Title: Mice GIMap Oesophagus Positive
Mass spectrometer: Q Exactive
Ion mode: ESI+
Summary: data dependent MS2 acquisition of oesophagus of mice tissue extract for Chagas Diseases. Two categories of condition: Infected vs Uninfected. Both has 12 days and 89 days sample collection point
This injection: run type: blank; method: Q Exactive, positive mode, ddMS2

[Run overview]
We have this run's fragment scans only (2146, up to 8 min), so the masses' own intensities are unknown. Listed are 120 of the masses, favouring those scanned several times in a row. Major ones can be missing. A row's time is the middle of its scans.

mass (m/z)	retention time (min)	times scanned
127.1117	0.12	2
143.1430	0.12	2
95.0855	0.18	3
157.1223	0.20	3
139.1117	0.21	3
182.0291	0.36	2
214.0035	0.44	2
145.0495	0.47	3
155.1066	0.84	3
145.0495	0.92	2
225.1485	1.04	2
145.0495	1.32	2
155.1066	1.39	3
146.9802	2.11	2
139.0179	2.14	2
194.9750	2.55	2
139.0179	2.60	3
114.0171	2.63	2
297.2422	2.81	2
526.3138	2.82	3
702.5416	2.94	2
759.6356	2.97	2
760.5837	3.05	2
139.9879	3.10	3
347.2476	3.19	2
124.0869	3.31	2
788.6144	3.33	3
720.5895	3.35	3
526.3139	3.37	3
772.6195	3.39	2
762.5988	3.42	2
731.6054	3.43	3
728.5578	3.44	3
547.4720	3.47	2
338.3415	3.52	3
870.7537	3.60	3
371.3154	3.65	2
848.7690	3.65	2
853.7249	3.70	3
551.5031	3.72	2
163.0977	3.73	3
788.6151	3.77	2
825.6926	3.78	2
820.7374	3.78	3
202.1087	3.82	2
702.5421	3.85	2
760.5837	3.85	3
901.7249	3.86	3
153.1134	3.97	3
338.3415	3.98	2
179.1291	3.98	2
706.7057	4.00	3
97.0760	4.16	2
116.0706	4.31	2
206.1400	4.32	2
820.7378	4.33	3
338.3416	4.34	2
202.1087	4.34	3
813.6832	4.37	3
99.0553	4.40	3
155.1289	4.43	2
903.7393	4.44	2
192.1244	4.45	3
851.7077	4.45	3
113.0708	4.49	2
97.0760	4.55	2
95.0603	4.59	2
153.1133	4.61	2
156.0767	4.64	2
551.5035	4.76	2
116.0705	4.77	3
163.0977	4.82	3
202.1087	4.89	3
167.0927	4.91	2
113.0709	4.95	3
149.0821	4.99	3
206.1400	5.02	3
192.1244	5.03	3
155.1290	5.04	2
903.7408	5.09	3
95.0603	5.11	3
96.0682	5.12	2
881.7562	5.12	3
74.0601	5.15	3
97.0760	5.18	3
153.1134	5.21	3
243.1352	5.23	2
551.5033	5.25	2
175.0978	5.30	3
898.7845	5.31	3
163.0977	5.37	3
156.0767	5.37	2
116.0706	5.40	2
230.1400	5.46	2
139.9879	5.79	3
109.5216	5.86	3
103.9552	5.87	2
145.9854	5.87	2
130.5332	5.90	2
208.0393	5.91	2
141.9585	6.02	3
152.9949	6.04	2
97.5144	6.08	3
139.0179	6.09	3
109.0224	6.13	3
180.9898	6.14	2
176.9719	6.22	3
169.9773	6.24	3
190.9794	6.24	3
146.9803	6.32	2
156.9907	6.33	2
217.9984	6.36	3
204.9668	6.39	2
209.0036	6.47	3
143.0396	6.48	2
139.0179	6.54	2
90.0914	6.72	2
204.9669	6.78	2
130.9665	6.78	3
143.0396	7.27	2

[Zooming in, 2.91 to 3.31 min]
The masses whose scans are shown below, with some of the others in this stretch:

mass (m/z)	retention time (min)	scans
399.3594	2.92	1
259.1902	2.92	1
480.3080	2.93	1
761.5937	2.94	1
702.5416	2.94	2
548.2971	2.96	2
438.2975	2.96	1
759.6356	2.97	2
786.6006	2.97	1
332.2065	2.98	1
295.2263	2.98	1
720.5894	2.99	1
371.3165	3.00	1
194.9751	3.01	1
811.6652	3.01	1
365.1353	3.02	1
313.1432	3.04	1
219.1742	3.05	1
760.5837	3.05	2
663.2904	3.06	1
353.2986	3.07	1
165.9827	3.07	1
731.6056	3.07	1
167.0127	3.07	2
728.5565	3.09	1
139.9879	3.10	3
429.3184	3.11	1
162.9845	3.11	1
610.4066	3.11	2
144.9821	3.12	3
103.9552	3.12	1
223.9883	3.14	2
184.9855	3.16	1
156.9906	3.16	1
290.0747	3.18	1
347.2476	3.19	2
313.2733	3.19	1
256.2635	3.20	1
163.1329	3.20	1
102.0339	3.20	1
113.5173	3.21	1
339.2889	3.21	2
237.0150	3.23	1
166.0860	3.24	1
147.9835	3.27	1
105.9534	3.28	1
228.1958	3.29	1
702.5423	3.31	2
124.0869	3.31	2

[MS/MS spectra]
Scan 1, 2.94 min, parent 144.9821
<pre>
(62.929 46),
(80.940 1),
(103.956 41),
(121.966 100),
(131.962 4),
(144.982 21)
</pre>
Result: Likely inorganic or metal-containing ion.

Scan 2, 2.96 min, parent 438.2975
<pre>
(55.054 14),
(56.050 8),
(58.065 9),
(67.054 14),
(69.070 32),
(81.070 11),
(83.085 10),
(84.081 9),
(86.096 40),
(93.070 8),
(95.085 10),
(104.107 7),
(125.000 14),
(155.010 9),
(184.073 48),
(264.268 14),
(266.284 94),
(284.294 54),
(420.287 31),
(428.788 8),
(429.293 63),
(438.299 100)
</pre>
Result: Ion C21H45NO6P+, likely [M+H]+ of C21H44NO6P; structure open.
Peak formulas, by exact mass:
m/z 55.054 C4H7+
m/z 56.050 C3H6N+
m/z 58.065 C3H8N+
m/z 67.054 C5H7+
m/z 69.070 C5H9+
m/z 81.070 C6H9+
m/z 83.085 C6H11+
m/z 84.081 C5H10N+
m/z 86.096 C5H12N+
m/z 93.070 C7H9+
m/z 95.085 C7H11+
m/z 104.107 C5H14NO+
m/z 125.000 C2H6O4P+
m/z 155.010 C3H8O5P+
m/z 184.073 C5H15NO4P+
m/z 264.268 C18H34N+
m/z 266.284 C18H36N+
m/z 284.294 C18H38NO+
m/z 420.287 C21H43NO5P+ loss of H2O
m/z 438.299 precursor

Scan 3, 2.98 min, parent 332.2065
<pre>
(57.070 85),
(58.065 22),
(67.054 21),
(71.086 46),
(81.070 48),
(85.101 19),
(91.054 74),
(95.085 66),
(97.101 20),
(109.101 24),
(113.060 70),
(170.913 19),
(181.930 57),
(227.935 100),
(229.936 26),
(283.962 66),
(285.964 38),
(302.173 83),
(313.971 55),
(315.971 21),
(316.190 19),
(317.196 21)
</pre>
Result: Best ion formula, uncertain: C16H30NO6+. This spectrum alone may not be enough to confirm it.
Peak formulas, by exact mass:
m/z 57.070 C4H9+
m/z 67.054 C5H7+
m/z 71.086 C5H11+
m/z 81.070 C6H9+
m/z 85.101 C6H13+
m/z 91.054 C7H7+
m/z 95.085 C7H11+
m/z 97.101 C7H13+
m/z 109.101 C8H13+
m/z 113.060 C6H9O2+

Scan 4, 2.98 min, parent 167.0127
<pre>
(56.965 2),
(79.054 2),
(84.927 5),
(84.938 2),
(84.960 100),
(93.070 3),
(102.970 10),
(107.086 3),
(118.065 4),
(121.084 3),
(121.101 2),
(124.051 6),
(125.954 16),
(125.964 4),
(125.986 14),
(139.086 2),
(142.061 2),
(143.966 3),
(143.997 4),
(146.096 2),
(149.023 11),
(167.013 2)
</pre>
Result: Likely inorganic or metal-containing ion.

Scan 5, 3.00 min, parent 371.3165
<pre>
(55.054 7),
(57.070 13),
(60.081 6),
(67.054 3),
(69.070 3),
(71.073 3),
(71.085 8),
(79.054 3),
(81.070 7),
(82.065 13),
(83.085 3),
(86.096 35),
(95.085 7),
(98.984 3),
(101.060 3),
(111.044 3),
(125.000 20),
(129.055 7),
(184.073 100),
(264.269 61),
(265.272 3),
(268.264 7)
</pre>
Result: Fragments with one fitting formula: 129.055 C6H9O3+, 95.085 C7H11+, 86.096 C5H12N+, 82.065 C5H8N+, 81.070 C6H9+, 71.085 C5H11+, 60.081 C3H10N+, 57.070 C4H9+, 55.054 C4H7+.

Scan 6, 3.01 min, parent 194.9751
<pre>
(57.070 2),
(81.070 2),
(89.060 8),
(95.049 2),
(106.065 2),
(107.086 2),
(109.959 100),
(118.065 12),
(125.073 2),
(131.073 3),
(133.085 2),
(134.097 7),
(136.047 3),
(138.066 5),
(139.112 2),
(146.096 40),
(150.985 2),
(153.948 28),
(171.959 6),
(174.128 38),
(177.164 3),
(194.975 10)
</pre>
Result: Likely inorganic or metal-containing ion. This scan alone may not settle the call.

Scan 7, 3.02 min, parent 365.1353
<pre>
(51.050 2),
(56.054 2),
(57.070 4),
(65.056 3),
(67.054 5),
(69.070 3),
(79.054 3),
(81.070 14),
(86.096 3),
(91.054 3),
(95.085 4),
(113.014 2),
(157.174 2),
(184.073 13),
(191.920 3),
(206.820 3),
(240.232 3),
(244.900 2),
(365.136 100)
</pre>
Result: Candidate ion formulas, none certain: C17H21N2O7+ 0.10. Fragments with one fitting formula: 95.085 C7H11+, 91.054 C7H7+, 86.096 C5H12N+, 81.070 C6H9+, 79.054 C6H7+, 69.070 C5H9+, 67.054 C5H7+, 57.070 C4H9+.

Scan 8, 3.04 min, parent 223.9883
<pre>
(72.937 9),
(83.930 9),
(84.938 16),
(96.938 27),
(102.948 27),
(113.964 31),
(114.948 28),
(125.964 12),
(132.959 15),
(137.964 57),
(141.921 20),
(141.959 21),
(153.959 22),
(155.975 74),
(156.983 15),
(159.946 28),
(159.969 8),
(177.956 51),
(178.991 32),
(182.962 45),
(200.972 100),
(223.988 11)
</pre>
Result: Likely inorganic or metal-containing ion. This scan alone may not settle the call.

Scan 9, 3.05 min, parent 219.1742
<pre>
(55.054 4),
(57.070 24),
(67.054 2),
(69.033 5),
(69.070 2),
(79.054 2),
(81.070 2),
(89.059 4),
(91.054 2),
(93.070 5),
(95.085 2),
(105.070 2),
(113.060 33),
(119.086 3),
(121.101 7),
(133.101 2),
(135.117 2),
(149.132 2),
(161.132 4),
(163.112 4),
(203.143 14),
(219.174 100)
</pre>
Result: Ion formula C15H23O+; adduct and structure open.
Peak formulas, by exact mass:
m/z 55.054 C4H7+
m/z 57.070 C4H9+
m/z 67.054 C5H7+
m/z 69.033 C4H5O+
m/z 69.070 C5H9+
m/z 79.054 C6H7+
m/z 81.070 C6H9+
m/z 91.054 C7H7+
m/z 93.070 C7H9+
m/z 95.085 C7H11+
m/z 105.070 C8H9+
m/z 119.086 C9H11+
m/z 121.101 C9H13+ loss of C6H10O
m/z 133.101 C10H13+ loss of C5H10O
m/z 135.117 C10H15+ loss of C5H8O
m/z 149.132 C11H17+ loss of C4H6O
m/z 161.132 C12H17+ loss of C3H6O
m/z 163.112 C11H15O+ loss of C4H8
m/z 203.143 C14H19O+ loss of CH4
m/z 219.174 precursor

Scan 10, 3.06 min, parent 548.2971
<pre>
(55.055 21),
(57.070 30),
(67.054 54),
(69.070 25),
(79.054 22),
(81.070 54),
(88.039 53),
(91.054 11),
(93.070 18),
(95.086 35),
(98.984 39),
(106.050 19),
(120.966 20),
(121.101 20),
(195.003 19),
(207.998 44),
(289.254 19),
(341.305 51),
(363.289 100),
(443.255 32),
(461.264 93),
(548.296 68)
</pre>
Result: Tentatively the lipid LPS 18:0 (C24H48NO9P, [M+Na]+). This scan alone may not settle the call.
Peak formulas, by exact mass:
m/z 55.055 C4H7+
m/z 57.070 C4H9+
m/z 67.054 C5H7+
m/z 69.070 C5H9+
m/z 79.054 C6H7+
m/z 81.070 C6H9+
m/z 88.039 C3H6NO2+
m/z 91.054 C7H7+
m/z 93.070 C7H9+
m/z 95.086 C7H11+
m/z 106.050 C3H8NO3+
m/z 121.101 C9H13+
m/z 195.003 C3H9NaO6P+
m/z 207.998 C3H8NNaO6P+
m/z 289.254 C20H33O+
m/z 341.305 C21H41O3+
m/z 363.289 C23H39O3+
m/z 461.264 C21H43NaO7P+ loss of C3H5NO2
m/z 548.296 precursor

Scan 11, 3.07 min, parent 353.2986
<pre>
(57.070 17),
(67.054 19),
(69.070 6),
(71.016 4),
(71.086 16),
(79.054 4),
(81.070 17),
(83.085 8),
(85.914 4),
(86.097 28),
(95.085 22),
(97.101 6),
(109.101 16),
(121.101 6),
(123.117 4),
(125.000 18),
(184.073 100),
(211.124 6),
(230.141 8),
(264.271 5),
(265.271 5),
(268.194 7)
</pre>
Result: Fragments with one fitting formula: 121.101 C9H13+, 109.101 C8H13+, 97.101 C7H13+, 95.085 C7H11+, 86.097 C5H12N+, 83.085 C6H11+, 81.070 C6H9+, 71.086 C5H11+, 69.070 C5H9+, 67.054 C5H7+, 57.070 C4H9+.

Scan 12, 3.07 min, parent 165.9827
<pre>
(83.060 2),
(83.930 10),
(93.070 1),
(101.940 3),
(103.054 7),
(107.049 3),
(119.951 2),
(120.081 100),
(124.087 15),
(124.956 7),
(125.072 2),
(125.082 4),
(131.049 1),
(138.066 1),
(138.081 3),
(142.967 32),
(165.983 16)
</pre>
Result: Reads as iron adduct ion (FeC5H6N2O+).

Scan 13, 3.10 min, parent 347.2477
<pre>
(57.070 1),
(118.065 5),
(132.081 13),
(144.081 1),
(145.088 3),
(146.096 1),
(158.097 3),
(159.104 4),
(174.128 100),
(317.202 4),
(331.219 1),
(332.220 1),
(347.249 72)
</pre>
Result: [2M+H]+ of C12H15N; best candidate, uncertain: 2,2,4-Trimethyl-1,2-dihydroquinoline, CC1=CC(C)(C)Nc2ccccc21. Another ion of the same compound would help confirm this.
Peak formulas, by exact mass:
m/z 118.065 C8H8N+
m/z 132.081 C9H10N+
m/z 174.128 C12H16N+
m/z 317.202 C22H25N2+ loss of C2H6
m/z 347.249 precursor

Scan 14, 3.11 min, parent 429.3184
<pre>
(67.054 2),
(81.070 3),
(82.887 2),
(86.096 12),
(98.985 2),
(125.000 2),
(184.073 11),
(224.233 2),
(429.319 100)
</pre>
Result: Fragments with one fitting formula: 86.096 C5H12N+, 81.070 C6H9+, 67.054 C5H7+.

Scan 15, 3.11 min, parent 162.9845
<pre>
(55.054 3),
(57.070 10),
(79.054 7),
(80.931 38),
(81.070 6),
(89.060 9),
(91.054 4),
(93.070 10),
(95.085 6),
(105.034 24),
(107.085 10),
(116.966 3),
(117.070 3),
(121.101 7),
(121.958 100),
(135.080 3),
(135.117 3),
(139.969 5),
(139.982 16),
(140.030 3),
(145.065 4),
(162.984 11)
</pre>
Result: Likely inorganic or metal-containing ion. This scan alone may not settle the call.

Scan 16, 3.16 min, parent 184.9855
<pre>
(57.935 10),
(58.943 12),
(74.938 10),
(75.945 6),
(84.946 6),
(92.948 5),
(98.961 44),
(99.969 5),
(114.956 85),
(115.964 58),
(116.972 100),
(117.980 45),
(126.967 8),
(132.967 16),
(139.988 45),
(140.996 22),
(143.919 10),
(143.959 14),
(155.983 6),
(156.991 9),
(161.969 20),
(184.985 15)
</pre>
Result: Likely inorganic or metal-containing ion.

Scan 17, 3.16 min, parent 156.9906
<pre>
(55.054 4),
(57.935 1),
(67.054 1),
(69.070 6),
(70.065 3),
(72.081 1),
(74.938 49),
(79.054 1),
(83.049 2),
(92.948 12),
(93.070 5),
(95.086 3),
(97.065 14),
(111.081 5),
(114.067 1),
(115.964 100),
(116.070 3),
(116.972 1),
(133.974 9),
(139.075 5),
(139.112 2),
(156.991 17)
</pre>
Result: Likely inorganic or metal-containing ion.

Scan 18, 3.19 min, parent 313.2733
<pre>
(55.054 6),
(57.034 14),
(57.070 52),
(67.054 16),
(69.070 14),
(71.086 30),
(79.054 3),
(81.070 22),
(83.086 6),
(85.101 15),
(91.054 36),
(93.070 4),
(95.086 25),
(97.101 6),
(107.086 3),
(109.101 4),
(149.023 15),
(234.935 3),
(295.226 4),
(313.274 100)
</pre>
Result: Probably MG 16:0, C19H38O4, as [M+H-H2O]+.
Peak formulas, by exact mass:
m/z 55.054 C4H7+
m/z 57.034 C3H5O+
m/z 57.070 C4H9+
m/z 67.054 C5H7+
m/z 69.070 C5H9+
m/z 71.086 C5H11+
m/z 79.054 C6H7+
m/z 81.070 C6H9+
m/z 83.086 C6H11+
m/z 85.101 C6H13+
m/z 91.054 C7H7+
m/z 93.070 C7H9+
m/z 95.086 C7H11+
m/z 97.101 C7H13+
m/z 107.086 C8H11+
m/z 109.101 C8H13+
m/z 313.274 precursor

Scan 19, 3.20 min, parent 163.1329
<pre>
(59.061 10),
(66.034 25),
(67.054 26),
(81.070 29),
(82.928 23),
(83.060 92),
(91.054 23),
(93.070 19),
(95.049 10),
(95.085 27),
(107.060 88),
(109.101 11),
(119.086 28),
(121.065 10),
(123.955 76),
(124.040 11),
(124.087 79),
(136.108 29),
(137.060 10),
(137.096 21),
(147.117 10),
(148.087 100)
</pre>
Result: Ion formula C8H19O3+; adduct and structure open. This scan alone may not settle the call. Some main peaks are unassigned, so the spectrum may be mixed.

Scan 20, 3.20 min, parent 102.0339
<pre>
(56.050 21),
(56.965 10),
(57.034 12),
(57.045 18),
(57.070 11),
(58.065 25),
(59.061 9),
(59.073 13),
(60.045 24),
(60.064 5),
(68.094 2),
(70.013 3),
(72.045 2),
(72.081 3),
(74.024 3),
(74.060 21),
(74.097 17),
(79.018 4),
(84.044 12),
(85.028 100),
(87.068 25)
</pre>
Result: Unassigned.

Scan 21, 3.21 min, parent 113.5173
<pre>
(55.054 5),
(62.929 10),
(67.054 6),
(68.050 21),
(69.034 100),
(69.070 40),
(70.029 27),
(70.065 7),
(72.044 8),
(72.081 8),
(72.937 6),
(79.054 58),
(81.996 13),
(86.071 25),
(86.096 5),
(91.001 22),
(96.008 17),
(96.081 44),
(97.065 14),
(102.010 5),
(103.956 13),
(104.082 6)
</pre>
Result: No annotation.

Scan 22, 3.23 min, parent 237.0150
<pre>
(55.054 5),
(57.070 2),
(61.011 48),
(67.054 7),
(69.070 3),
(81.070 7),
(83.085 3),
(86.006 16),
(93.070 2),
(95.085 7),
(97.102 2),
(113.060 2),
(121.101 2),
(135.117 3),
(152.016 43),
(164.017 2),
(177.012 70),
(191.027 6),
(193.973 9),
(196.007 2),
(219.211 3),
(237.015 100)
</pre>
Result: [M+H]+ of C10H8N2OS2; best candidate, uncertain: 2-(4,5-dihydro-1,3-thiazol-2-yl)-1,3-benzothiazol-6-ol, Oc1ccc2nc(C3=NCCS3)sc2c1.
Peak formulas, by exact mass:
m/z 61.011 C2H5S+
m/z 86.006 C3H4NS+
m/z 152.016 C7H6NOS+ loss of C3H3NS
m/z 177.012 C8H5N2OS+ loss of C2H4S
m/z 191.027 C9H7N2OS+ loss of CH2S
m/z 237.015 precursor
Possible structures for C10H8N2OS2 [M+H]+ (probability):
2-(4,5-dihydro-1,3-thiazol-2-yl)-1,3-benzothiazol-6-ol, Oc1ccc2nc(C3=NCCS3)sc2c1: 0.52
2-(4,5-dihydro-1,3-thiazol-2-yl)-1,2-benzothiazol-3-one, O=c1c2ccccc2sn1C1=NCCS1: 0.04
2-(4,5-dihydro-1,3-thiazol-2-yl)-1,3-benzothiazol-4-ol, Oc1cccc2sc(C3=NCCS3)nc12: 0.04
other: 0.40

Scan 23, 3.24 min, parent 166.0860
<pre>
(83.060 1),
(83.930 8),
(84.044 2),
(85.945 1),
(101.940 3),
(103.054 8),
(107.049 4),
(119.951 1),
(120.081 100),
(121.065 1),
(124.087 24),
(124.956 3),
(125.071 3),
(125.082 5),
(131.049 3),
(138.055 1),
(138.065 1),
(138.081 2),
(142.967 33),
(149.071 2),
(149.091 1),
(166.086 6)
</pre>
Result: [M+H]+ of C9H11NO2, probably Phenylalanine, NC(Cc1ccccc1)C(=O)O. This scan alone may not settle the call.
Peak formulas, by exact mass:
m/z 103.054 C8H7+ loss of CH5NO2
m/z 120.081 C8H10N+ phenylalanine immonium
m/z 166.086 precursor
Possible structures for C9H11NO2 [M+H]+ (probability):
Phenylalanine, NC(Cc1ccccc1)C(=O)O: 0.83
other: 0.17

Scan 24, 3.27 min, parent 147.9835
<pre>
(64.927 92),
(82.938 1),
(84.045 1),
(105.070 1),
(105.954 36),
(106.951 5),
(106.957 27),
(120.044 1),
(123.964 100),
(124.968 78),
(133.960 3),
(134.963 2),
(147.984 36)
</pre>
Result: Likely inorganic or metal-containing ion.

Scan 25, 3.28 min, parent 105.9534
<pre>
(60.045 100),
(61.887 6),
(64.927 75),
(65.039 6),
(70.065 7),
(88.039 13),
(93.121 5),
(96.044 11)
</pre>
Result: No annotation.

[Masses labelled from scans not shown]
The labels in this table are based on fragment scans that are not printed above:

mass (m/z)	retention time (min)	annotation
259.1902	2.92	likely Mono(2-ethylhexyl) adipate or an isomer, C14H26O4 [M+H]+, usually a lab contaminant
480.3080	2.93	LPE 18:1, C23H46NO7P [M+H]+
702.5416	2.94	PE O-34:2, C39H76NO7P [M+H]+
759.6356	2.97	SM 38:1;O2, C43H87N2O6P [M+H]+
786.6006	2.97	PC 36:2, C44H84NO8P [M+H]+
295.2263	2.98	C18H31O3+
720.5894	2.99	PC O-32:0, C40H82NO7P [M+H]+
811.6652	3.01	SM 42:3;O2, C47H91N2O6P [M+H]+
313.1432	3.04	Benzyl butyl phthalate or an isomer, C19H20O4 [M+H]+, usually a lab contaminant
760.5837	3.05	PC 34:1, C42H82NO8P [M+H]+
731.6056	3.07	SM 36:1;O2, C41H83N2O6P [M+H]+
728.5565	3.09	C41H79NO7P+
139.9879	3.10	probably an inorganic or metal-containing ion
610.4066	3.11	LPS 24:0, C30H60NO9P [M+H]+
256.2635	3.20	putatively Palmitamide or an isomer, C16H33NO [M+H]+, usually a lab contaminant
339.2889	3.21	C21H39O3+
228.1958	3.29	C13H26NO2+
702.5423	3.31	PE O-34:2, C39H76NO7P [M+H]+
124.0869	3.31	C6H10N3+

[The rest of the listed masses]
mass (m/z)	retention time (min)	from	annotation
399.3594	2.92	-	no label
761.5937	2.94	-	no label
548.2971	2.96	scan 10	tentatively LPS 18:0, C24H48NO9P [M+Na]+
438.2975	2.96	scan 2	probably C21H44NO6P [M+H]+
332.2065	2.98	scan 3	tentatively C16H30NO6+
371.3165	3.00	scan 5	no label
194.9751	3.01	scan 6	probably an inorganic or metal-containing ion
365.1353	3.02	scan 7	no label
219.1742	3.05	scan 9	C15H23O+
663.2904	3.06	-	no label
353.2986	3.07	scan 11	no label
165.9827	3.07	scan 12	probably an iron adduct ion
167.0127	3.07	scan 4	probably an inorganic or metal-containing ion
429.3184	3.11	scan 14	no label
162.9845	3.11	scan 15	probably an inorganic or metal-containing ion
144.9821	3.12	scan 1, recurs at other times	probably an inorganic or metal-containing ion (perhaps background, or a peak's tail)
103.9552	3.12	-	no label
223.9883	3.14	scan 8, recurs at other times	probably an inorganic or metal-containing ion (perhaps background, or a peak's tail)
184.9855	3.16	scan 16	probably an inorganic or metal-containing ion
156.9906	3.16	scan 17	probably an inorganic or metal-containing ion
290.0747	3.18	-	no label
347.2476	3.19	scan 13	tentatively 2,2,4-Trimethyl-1,2-dihydroquinoline, C12H15N [2M+H]+, usually a lab contaminant
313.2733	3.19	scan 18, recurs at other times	likely MG 16:0, C19H38O4 [M+H-H2O]+ (perhaps background, or a peak's tail)
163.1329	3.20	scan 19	probably C8H19O3+ (the spectrum may be mixed)
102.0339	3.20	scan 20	no label
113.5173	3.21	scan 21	no label
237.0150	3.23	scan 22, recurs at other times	tentatively 2-(4,5-dihydro-1,3-thiazol-2-yl)-1,3-benzothiazol-6-ol, C10H8N2OS2 [M+H]+ (perhaps background, or a peak's tail)
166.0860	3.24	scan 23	likely Phenylalanine, C9H11NO2 [M+H]+
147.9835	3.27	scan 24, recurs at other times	probably an inorganic or metal-containing ion (perhaps background, or a peak's tail)
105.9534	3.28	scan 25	no label